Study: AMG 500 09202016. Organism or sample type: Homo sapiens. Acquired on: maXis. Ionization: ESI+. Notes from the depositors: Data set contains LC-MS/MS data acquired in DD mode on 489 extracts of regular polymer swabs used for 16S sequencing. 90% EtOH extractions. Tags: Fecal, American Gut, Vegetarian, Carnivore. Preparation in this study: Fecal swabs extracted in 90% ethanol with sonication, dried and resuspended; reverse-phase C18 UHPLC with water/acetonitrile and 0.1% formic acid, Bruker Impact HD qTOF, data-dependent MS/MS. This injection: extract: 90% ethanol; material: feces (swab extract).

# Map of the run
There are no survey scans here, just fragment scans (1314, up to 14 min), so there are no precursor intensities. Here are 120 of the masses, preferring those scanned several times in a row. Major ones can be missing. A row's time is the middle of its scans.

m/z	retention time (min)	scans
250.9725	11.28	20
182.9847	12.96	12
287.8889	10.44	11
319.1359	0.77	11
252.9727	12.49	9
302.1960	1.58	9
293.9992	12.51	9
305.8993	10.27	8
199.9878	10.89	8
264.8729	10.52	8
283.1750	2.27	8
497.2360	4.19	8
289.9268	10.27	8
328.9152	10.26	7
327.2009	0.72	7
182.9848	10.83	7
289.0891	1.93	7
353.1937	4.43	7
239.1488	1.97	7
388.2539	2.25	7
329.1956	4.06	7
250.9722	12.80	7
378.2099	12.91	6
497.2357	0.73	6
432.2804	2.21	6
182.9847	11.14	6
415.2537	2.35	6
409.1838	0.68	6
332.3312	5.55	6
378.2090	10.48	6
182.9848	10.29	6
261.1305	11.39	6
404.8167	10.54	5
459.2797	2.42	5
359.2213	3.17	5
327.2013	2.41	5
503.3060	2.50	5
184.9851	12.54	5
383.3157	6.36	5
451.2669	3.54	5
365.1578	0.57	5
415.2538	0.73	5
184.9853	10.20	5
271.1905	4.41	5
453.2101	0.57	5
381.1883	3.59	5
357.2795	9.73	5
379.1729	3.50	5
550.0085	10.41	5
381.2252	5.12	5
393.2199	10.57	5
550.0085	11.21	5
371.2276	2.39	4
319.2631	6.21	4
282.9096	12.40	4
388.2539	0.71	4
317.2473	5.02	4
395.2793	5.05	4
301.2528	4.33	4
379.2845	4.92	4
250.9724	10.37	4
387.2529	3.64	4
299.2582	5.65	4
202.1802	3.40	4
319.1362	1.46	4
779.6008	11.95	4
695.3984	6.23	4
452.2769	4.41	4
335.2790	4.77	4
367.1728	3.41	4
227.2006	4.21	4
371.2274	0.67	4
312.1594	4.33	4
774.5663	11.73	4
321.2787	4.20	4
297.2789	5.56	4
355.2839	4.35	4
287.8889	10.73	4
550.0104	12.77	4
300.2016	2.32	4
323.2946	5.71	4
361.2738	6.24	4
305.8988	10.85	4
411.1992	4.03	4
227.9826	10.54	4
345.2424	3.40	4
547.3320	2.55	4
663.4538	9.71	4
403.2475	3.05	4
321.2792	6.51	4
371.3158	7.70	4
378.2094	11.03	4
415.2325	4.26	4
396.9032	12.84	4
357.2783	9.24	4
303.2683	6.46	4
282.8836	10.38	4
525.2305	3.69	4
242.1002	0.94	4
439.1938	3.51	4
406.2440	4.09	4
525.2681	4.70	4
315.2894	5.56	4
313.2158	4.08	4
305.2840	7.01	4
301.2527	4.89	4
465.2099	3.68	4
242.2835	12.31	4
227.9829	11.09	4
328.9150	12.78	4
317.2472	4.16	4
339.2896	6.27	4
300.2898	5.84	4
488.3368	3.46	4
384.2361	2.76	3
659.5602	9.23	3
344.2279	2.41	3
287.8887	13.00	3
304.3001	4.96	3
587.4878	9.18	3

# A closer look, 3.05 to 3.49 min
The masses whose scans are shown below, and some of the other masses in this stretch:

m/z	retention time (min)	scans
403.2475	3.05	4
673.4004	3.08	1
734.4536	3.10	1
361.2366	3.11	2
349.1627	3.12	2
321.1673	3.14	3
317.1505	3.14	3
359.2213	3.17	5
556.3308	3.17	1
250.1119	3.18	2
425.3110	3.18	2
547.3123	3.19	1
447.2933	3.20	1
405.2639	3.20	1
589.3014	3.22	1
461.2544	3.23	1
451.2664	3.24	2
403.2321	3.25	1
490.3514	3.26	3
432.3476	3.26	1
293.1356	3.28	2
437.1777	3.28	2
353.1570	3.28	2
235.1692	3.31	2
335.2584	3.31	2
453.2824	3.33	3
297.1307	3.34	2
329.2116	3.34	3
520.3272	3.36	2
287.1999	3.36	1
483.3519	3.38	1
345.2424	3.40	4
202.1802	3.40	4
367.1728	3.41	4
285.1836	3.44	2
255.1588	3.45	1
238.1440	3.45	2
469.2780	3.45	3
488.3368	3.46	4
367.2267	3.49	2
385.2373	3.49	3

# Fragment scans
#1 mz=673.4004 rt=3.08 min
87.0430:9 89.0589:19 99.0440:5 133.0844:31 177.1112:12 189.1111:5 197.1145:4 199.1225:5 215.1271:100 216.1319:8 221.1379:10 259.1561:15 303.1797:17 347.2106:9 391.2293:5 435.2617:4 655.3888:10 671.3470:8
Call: C31H61O15+; most likely C31H60O15 as [M+H]+. No structure assigned. Confidence 0.93.
Ranked candidates for C31H60O15 [M+H]+: 18% O=C(O)CCCCCCCC(=O)OCCOCCOCCOCCOCCOCCOCCOCCOCCOCCOCCO (in silico); 82% something else
Peak formulas, by exact mass: 391.2293 = C19H35O8+; 221.1379 = C10H21O5+; 215.1271 = C11H19O4+; 189.1111 = C9H17O4+; 177.1112 = C8H17O4+; 133.0844 = C6H13O3+; 99.0440 = C5H7O2+; 89.0589 = C4H9O2+; 87.0430 = C4H7O2+

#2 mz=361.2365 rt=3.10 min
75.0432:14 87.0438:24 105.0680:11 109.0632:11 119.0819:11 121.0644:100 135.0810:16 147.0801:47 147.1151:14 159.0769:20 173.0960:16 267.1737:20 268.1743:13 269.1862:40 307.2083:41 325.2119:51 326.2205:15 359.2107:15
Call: C22H33O4+; most likely C22H32O4 as [M+H]+. No structure assigned. Confidence 0.80.
Ranked candidates for C22H32O4 [M+H]+: 5% CC(CO)C1CC(O)C2C3CCC4=CC(=O)C=CC4(C)C3C(O)CC12C; 4% CC1CC2C(C(O)CC3(C)C(C(O)CO)CCC23)C2(C)C=CC(=O)C=C12; 3% CC12C=CC(=O)C=C1CCC1C2C(O)CC2(C)C(C(O)CO)CCCC12; 88% something else
Peak formulas, by exact mass: 267.1737 = C19H23O+; 173.0960 = C12H13O+ (loss of C10H20O3); 147.1151 = C11H15+; 147.0801 = C10H11O+; 121.0644 = C8H9O+; 109.0632 = C7H9O+; 87.0438 = C4H7O2+; 75.0432 = C3H7O2+

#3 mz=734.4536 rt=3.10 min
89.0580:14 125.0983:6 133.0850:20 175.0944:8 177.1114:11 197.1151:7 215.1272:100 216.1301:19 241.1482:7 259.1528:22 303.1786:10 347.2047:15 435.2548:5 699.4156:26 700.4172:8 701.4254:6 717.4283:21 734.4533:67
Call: C33H68NO16+; most likely C33H64O16 as [M+NH4]+. No structure assigned. Confidence 0.91.
Ranked candidates for C33H64O16 [M+NH4]+: 19% O=C(O)CCCCCCCC(=O)OCCOCCOCCOCCOCCOCCOCCOCCOCCOCCOCCOCCO (in silico); 81% something else
Peak formulas, by exact mass: 734.4533 = C33H68NO16+ (precursor); 347.2047 = C17H31O7+; 303.1786 = C15H27O6+; 259.1528 = C13H23O5+; 215.1272 = C11H19O4+; 197.1151 = C11H17O3+; 177.1114 = C8H17O4+; 133.0850 = C6H13O3+

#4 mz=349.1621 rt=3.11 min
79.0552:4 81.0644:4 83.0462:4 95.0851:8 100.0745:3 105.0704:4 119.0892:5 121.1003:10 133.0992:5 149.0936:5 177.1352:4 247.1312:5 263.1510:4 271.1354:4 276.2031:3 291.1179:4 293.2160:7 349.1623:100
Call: Ion formula C17H26NaO6+; adduct and structure open.

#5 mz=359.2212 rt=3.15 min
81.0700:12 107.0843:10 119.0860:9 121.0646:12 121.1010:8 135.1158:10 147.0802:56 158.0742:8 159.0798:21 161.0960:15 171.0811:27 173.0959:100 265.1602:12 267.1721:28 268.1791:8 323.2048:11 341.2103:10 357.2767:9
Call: C22H31O4+; most likely C22H30O4 as [M+H]+. No structure assigned. Confidence 0.92.
Peak formulas, by exact mass: 341.2103 = C22H29O3+ (loss of H2O); 267.1721 = C19H23O+ (loss of C3H8O3); 173.0959 = C12H13O+ (loss of C10H18O3); 161.0960 = C11H13O+ (loss of C11H18O3); 159.0798 = C11H11O+; 147.0802 = C10H11O+; 135.1158 = C10H15+; 121.1010 = C9H13+; 121.0646 = C8H9O+; 107.0843 = C8H11+; 81.0700 = C6H9+

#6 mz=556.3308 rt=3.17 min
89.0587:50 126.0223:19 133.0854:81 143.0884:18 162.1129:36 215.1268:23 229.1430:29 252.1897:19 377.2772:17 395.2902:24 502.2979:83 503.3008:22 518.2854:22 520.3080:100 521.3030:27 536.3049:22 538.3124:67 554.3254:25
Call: Ion formula probably C29H50NO7S+.

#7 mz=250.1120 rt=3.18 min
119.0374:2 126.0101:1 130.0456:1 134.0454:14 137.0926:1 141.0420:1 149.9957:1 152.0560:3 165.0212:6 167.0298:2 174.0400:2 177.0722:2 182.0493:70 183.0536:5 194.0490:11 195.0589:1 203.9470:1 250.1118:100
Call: C11H16N5S+; most likely C11H15N5S as [M+H]+. No structure assigned. Confidence 0.95. Class: Imidazopyrimidines.
Ranked candidates for C11H15N5S [M+H]+: 34% N-(3-methylbut-2-enyl)-2-methylsulfanyl-7H-purin-6-amine, CSc1nc(NCC=C(C)C)c2[nH]cnc2n1; 66% something else
Peak formulas, by exact mass: 250.1118 = C11H16N5S+ (precursor); 194.0490 = C7H8N5S+ (loss of C4H8); 182.0493 = C6H8N5S+ (loss of C5H8); 165.0212 = C6H5N4S+ (loss of C5H11N); 134.0454 = C5H4N5+ (loss of C6H12S)

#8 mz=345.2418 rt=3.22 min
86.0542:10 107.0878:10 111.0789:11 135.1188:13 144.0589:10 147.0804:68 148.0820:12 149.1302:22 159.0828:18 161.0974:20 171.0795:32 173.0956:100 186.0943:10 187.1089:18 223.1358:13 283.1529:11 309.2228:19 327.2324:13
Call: Ion formula C22H33O3+; adduct and structure open. Confidence 0.98.
Peak formulas, by exact mass: 173.0956 = C12H13O+ (loss of C10H20O2); 171.0795 = C12H11O+ (loss of C10H22O2); 147.0804 = C10H11O+ (loss of C12H22O2); 111.0789 = C7H11O+

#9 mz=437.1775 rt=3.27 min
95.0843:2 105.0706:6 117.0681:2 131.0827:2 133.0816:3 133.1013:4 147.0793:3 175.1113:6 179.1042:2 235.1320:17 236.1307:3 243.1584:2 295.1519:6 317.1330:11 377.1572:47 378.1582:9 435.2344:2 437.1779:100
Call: C20H30NaO9+; most likely C20H30O9 as [M+Na]+. No structure assigned. Confidence 0.96.
Ranked candidates for C20H30O9 [M+Na]+: 11% C=C(CCOC(C)=O)CC1CC(OC(C)=O)C(OC(C)=O)C(CCOC(C)=O)O1; 9% CC(=O)OC(C)CC(CC(CC1CC2CC(CC(=O)O2)O1)OC(C)=O)OC(C)=O (in silico); 5% CC(=O)OC(C)CC(CC(CC1CC(OC(C)=O)C=CO1)OC(C)=O)OC(C)=O (in silico); 4% C=CC(CC(COC(C)=O)OC(C)=O)OC(C=C)CC(COC(C)=O)OC(C)=O; 71% something else
Peak formulas, by exact mass: 437.1779 = C20H30NaO9+ (precursor); 377.1572 = C20H25O7+; 295.1519 = C16H23O5+ (loss of C4H7NaO4); 243.1584 = C13H23O4+ (loss of C7H7NaO5); 235.1320 = C14H19O3+; 175.1113 = C12H15O+; 147.0793 = C10H11O+; 133.1013 = C10H13+; 95.0843 = C7H11+

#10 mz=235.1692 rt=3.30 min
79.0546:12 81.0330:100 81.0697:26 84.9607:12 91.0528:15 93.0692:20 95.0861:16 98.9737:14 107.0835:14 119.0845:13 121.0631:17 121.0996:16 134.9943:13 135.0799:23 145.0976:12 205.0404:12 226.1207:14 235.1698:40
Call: Ion formula C15H23O2+; adduct and structure open. Confidence 1.00.
Peak formulas, by exact mass: 235.1698 = C15H23O2+ (precursor); 135.0799 = C9H11O+ (loss of C6H12O); 121.0996 = C9H13+ (loss of C6H10O2); 119.0845 = C9H11+ (loss of C6H12O2); 93.0692 = C7H9+ (loss of C8H14O2); 91.0528 = C7H7+ (loss of C8H16O2); 81.0697 = C6H9+ (loss of C9H14O2); 81.0330 = C5H5O+ (loss of C10H18O); 79.0546 = C6H7+ (loss of C9H16O2)

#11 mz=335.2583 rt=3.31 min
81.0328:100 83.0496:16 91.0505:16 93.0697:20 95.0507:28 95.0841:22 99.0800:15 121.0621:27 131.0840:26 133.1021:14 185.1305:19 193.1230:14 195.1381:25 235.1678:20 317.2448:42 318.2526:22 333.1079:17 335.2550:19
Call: Ion formula C21H35O3+; adduct and structure open. Confidence 0.96.
Peak formulas, by exact mass: 335.2550 = C21H35O3+ (precursor); 318.2526 = C21H34O2+•; 317.2448 = C21H33O2+ (loss of H2O); 235.1678 = C15H23O2+ (loss of C6H12O); 131.0840 = C10H11+; 99.0800 = C6H11O+; 95.0841 = C7H11+; 93.0697 = C7H9+; 83.0496 = C5H7O+; 81.0328 = C5H5O+

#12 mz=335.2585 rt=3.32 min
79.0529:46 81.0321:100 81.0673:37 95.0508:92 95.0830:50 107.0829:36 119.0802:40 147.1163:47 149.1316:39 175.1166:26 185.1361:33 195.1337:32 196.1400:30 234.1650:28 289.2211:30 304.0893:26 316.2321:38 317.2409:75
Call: Ion formula probably C21H35O3+. This scan alone may not settle the call. Much of the strong signal is not assigned to this ion.

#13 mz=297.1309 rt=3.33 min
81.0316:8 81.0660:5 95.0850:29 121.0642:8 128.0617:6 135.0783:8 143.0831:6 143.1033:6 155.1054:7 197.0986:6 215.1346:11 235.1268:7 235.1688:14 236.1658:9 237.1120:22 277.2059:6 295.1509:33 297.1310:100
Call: Mass differences fit C6H10O5 to 135.0783. By mass alone: 155.1054 C9H15O2+, 121.0642 C8H9O+, 95.0850 C7H11+.

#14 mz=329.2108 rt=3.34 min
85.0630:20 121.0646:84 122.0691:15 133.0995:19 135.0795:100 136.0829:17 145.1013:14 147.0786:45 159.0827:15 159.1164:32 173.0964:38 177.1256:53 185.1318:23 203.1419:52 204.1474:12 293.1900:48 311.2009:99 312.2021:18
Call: By mass alone: 159.1164 C12H15+, 135.0795 C9H11O+, 121.0646 C8H9O+.

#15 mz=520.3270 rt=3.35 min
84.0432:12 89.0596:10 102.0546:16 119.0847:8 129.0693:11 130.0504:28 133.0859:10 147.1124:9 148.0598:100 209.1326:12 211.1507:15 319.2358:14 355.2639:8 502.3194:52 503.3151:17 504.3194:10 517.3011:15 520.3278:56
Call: By mass alone: 148.0598 C5H10NO4+, 147.1124 C6H15N2O2+, 129.0693 C10H9+, 119.0847 C9H11+, 102.0546 C4H8NO2+, 89.0596 C4H9O2+.

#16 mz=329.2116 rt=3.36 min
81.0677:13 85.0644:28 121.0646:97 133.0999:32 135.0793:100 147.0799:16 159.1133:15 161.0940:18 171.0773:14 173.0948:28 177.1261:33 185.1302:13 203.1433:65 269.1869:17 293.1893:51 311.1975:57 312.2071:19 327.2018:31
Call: C21H29O3+; most likely C21H28O3 as [M+H]+. No structure assigned. Confidence 0.90. Class: Steroids and steroid derivatives.
Peak formulas, by exact mass: 312.2071 = C21H28O2+•; 293.1893 = C21H25O+ (loss of 2 H2O); 177.1261 = C12H17O+ (loss of C9H12O2); 173.0948 = C12H13O+ (loss of C9H16O2); 147.0799 = C10H11O+ (loss of C11H18O2); 135.0793 = C9H11O+ (loss of C12H18O2); 133.0999 = C10H13+ (loss of C11H16O3); 121.0646 = C8H9O+; 85.0644 = C5H9O+

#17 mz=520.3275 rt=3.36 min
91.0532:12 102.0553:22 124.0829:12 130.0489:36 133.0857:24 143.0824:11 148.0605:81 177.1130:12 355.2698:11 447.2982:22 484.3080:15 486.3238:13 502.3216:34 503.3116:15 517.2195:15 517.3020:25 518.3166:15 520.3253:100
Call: C29H46NO7+; most likely C29H45NO7 as [M+H]+. No structure assigned.

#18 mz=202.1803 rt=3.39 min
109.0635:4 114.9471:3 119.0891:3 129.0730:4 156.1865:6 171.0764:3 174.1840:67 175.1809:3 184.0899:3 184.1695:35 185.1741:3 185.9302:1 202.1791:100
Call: C11H24NO2+; most likely C11H23NO2 as [M+H]+. No structure assigned. This scan alone may not settle the call. Confidence 0.79.
Peak formulas, by exact mass: 202.1791 = C11H24NO2+ (precursor); 184.1695 = C11H22NO+ (loss of H2O); 174.1840 = C10H24NO+ (loss of CO); 109.0635 = C7H9O+

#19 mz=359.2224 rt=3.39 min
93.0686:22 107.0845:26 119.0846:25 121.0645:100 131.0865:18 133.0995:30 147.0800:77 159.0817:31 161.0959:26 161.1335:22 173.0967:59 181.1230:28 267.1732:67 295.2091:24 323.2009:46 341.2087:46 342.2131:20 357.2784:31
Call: Ion formula probably C22H31O4+. This scan alone may not settle the call. Confidence 0.80.
Peak formulas, by exact mass: 341.2087 = C22H29O3+ (loss of H2O); 267.1732 = C19H23O+ (loss of C3H8O3); 161.0959 = C11H13O+ (loss of C11H18O3); 147.0800 = C10H11O+; 133.0995 = C10H13+; 121.0645 = C8H9O+; 119.0846 = C9H11+; 107.0845 = C8H11+; 93.0686 = C7H9+

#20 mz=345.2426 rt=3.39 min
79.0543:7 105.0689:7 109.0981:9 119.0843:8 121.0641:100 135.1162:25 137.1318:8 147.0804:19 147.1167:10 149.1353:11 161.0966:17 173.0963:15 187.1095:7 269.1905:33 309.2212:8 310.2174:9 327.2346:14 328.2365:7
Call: C22H33O3+; most likely C22H32O3 as [M+H]+. No structure assigned. Confidence 0.91. Class: Steroids and steroid derivatives.
Ranked candidates for C22H32O3 [M+H]+: 11% CC(C(O)O)C1CCC2C3CCC4=CC(=O)C=CC4(C)C3CCC12C; 4% CC(CO)C1CCC2C3C(O)CC4=CC(=O)C=CC4(C)C3CCC12C; 3% CC(CO)C1CC(O)C2C3CCC4=CC(=O)C=CC4(C)C3CCC12C; 82% something else
Peak formulas, by exact mass: 147.1167 = C11H15+ (loss of C11H18O3); 147.0804 = C10H11O+ (loss of C12H22O2); 137.1318 = C10H17+; 135.1162 = C10H15+; 121.0641 = C8H9O+; 119.0843 = C9H11+; 105.0689 = C8H9+; 79.0543 = C6H7+

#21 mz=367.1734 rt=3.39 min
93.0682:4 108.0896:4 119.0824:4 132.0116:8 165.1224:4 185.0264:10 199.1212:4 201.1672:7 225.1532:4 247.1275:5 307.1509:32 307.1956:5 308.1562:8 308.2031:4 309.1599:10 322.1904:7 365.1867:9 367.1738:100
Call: Mass differences fit C2H4O2 to 307.1509. By mass alone: 165.1224 C6H17N2O3+.

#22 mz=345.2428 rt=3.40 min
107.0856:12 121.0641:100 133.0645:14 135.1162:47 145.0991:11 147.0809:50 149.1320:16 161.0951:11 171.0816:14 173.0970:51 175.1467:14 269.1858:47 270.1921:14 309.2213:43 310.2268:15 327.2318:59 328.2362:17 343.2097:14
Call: Ion formula probably C22H33O3+. This scan alone may not settle the call.

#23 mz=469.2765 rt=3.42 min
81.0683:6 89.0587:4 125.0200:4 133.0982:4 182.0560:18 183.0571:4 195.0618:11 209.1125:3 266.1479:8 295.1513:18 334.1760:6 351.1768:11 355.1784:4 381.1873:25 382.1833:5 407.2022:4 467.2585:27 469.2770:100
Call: By mass alone: 89.0587 C4H9O2+. Possible markers: 89.0587 (polyethylene glycol unit).

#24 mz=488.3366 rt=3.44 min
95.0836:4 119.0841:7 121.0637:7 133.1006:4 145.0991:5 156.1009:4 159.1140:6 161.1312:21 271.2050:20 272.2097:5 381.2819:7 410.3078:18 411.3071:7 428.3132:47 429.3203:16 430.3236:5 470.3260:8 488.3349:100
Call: C29H46NO5+; most likely C29H45NO5 as [M+H]+. No structure assigned. Confidence 0.91. Class: Steroids and steroid derivatives.
Peak formulas, by exact mass: 488.3349 = C29H46NO5+ (precursor); 429.3203 = C27H43NO3+•; 428.3132 = C27H42NO3+ (loss of C2H4O2); 411.3071 = C24H43O5+ (loss of C5H3N); 271.2050 = C19H27O+; 161.1312 = C12H17+; 156.1009 = C8H14NO2+; 133.1006 = C10H13+; 121.0637 = C8H9O+; 119.0841 = C9H11+

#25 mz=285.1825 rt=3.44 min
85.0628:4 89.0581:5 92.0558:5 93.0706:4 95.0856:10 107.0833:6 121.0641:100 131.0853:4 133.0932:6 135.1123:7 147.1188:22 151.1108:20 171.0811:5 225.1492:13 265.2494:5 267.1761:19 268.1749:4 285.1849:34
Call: By mass alone: 151.1108 C10H15O+, 135.1123 C5H15N2O2+, 121.0641 C8H9O+.

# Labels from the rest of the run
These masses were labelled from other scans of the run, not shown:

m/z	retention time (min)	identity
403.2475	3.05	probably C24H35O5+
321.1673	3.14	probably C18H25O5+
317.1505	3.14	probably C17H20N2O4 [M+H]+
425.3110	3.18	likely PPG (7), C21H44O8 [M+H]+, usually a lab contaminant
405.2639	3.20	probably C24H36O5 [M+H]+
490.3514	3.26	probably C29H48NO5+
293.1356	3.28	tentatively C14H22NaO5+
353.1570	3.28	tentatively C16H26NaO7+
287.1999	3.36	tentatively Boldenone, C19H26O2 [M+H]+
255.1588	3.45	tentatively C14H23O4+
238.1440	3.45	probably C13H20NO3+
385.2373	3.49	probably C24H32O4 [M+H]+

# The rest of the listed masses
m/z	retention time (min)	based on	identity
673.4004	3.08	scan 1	probably C31H60O15 [M+H]+
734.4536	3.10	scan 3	probably C33H64O16 [M+NH4]+
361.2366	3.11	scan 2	probably C22H32O4 [M+H]+
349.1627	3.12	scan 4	probably C17H26NaO6+
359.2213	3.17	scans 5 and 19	probably C22H30O4 [M+H]+
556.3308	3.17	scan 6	tentatively C29H50NO7S+
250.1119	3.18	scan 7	probably C11H15N5S [M+H]+
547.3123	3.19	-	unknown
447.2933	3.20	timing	probably [M+Na]+ of the molecule that gives 425.3110 (likely PPG (7)), usually a lab contaminant
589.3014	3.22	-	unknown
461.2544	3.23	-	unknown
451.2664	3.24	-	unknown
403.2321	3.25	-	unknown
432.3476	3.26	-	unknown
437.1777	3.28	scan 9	probably C20H30O9 [M+Na]+
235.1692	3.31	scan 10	C15H23O2+
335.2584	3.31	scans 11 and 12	C21H35O3+
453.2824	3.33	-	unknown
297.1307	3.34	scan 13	unknown
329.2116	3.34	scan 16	probably C21H28O3 [M+H]+
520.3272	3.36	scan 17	probably C29H45NO7 [M+H]+
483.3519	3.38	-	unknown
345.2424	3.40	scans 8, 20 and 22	probably C22H32O3 [M+H]+
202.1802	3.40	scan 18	probably C11H23NO2 [M+H]+
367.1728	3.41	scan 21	unknown
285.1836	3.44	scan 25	unknown
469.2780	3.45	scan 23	unknown
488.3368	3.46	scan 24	probably C29H45NO5 [M+H]+
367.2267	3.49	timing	probably [M+H-H2O]+ of the molecule that gives 385.2373 (C24H32O4)

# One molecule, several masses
- At 3.18 min, 2 masses probably come from one molecule, likely PPG (7) (C21H44O8), usually a lab contaminant: 425.3110 [M+H]+ and 447.2933 [M+Na]+.
- At 3.49 min, 2 masses probably come from one molecule, C24H32O4: 385.2373 [M+H]+ and 367.2267 [M+H-H2O]+.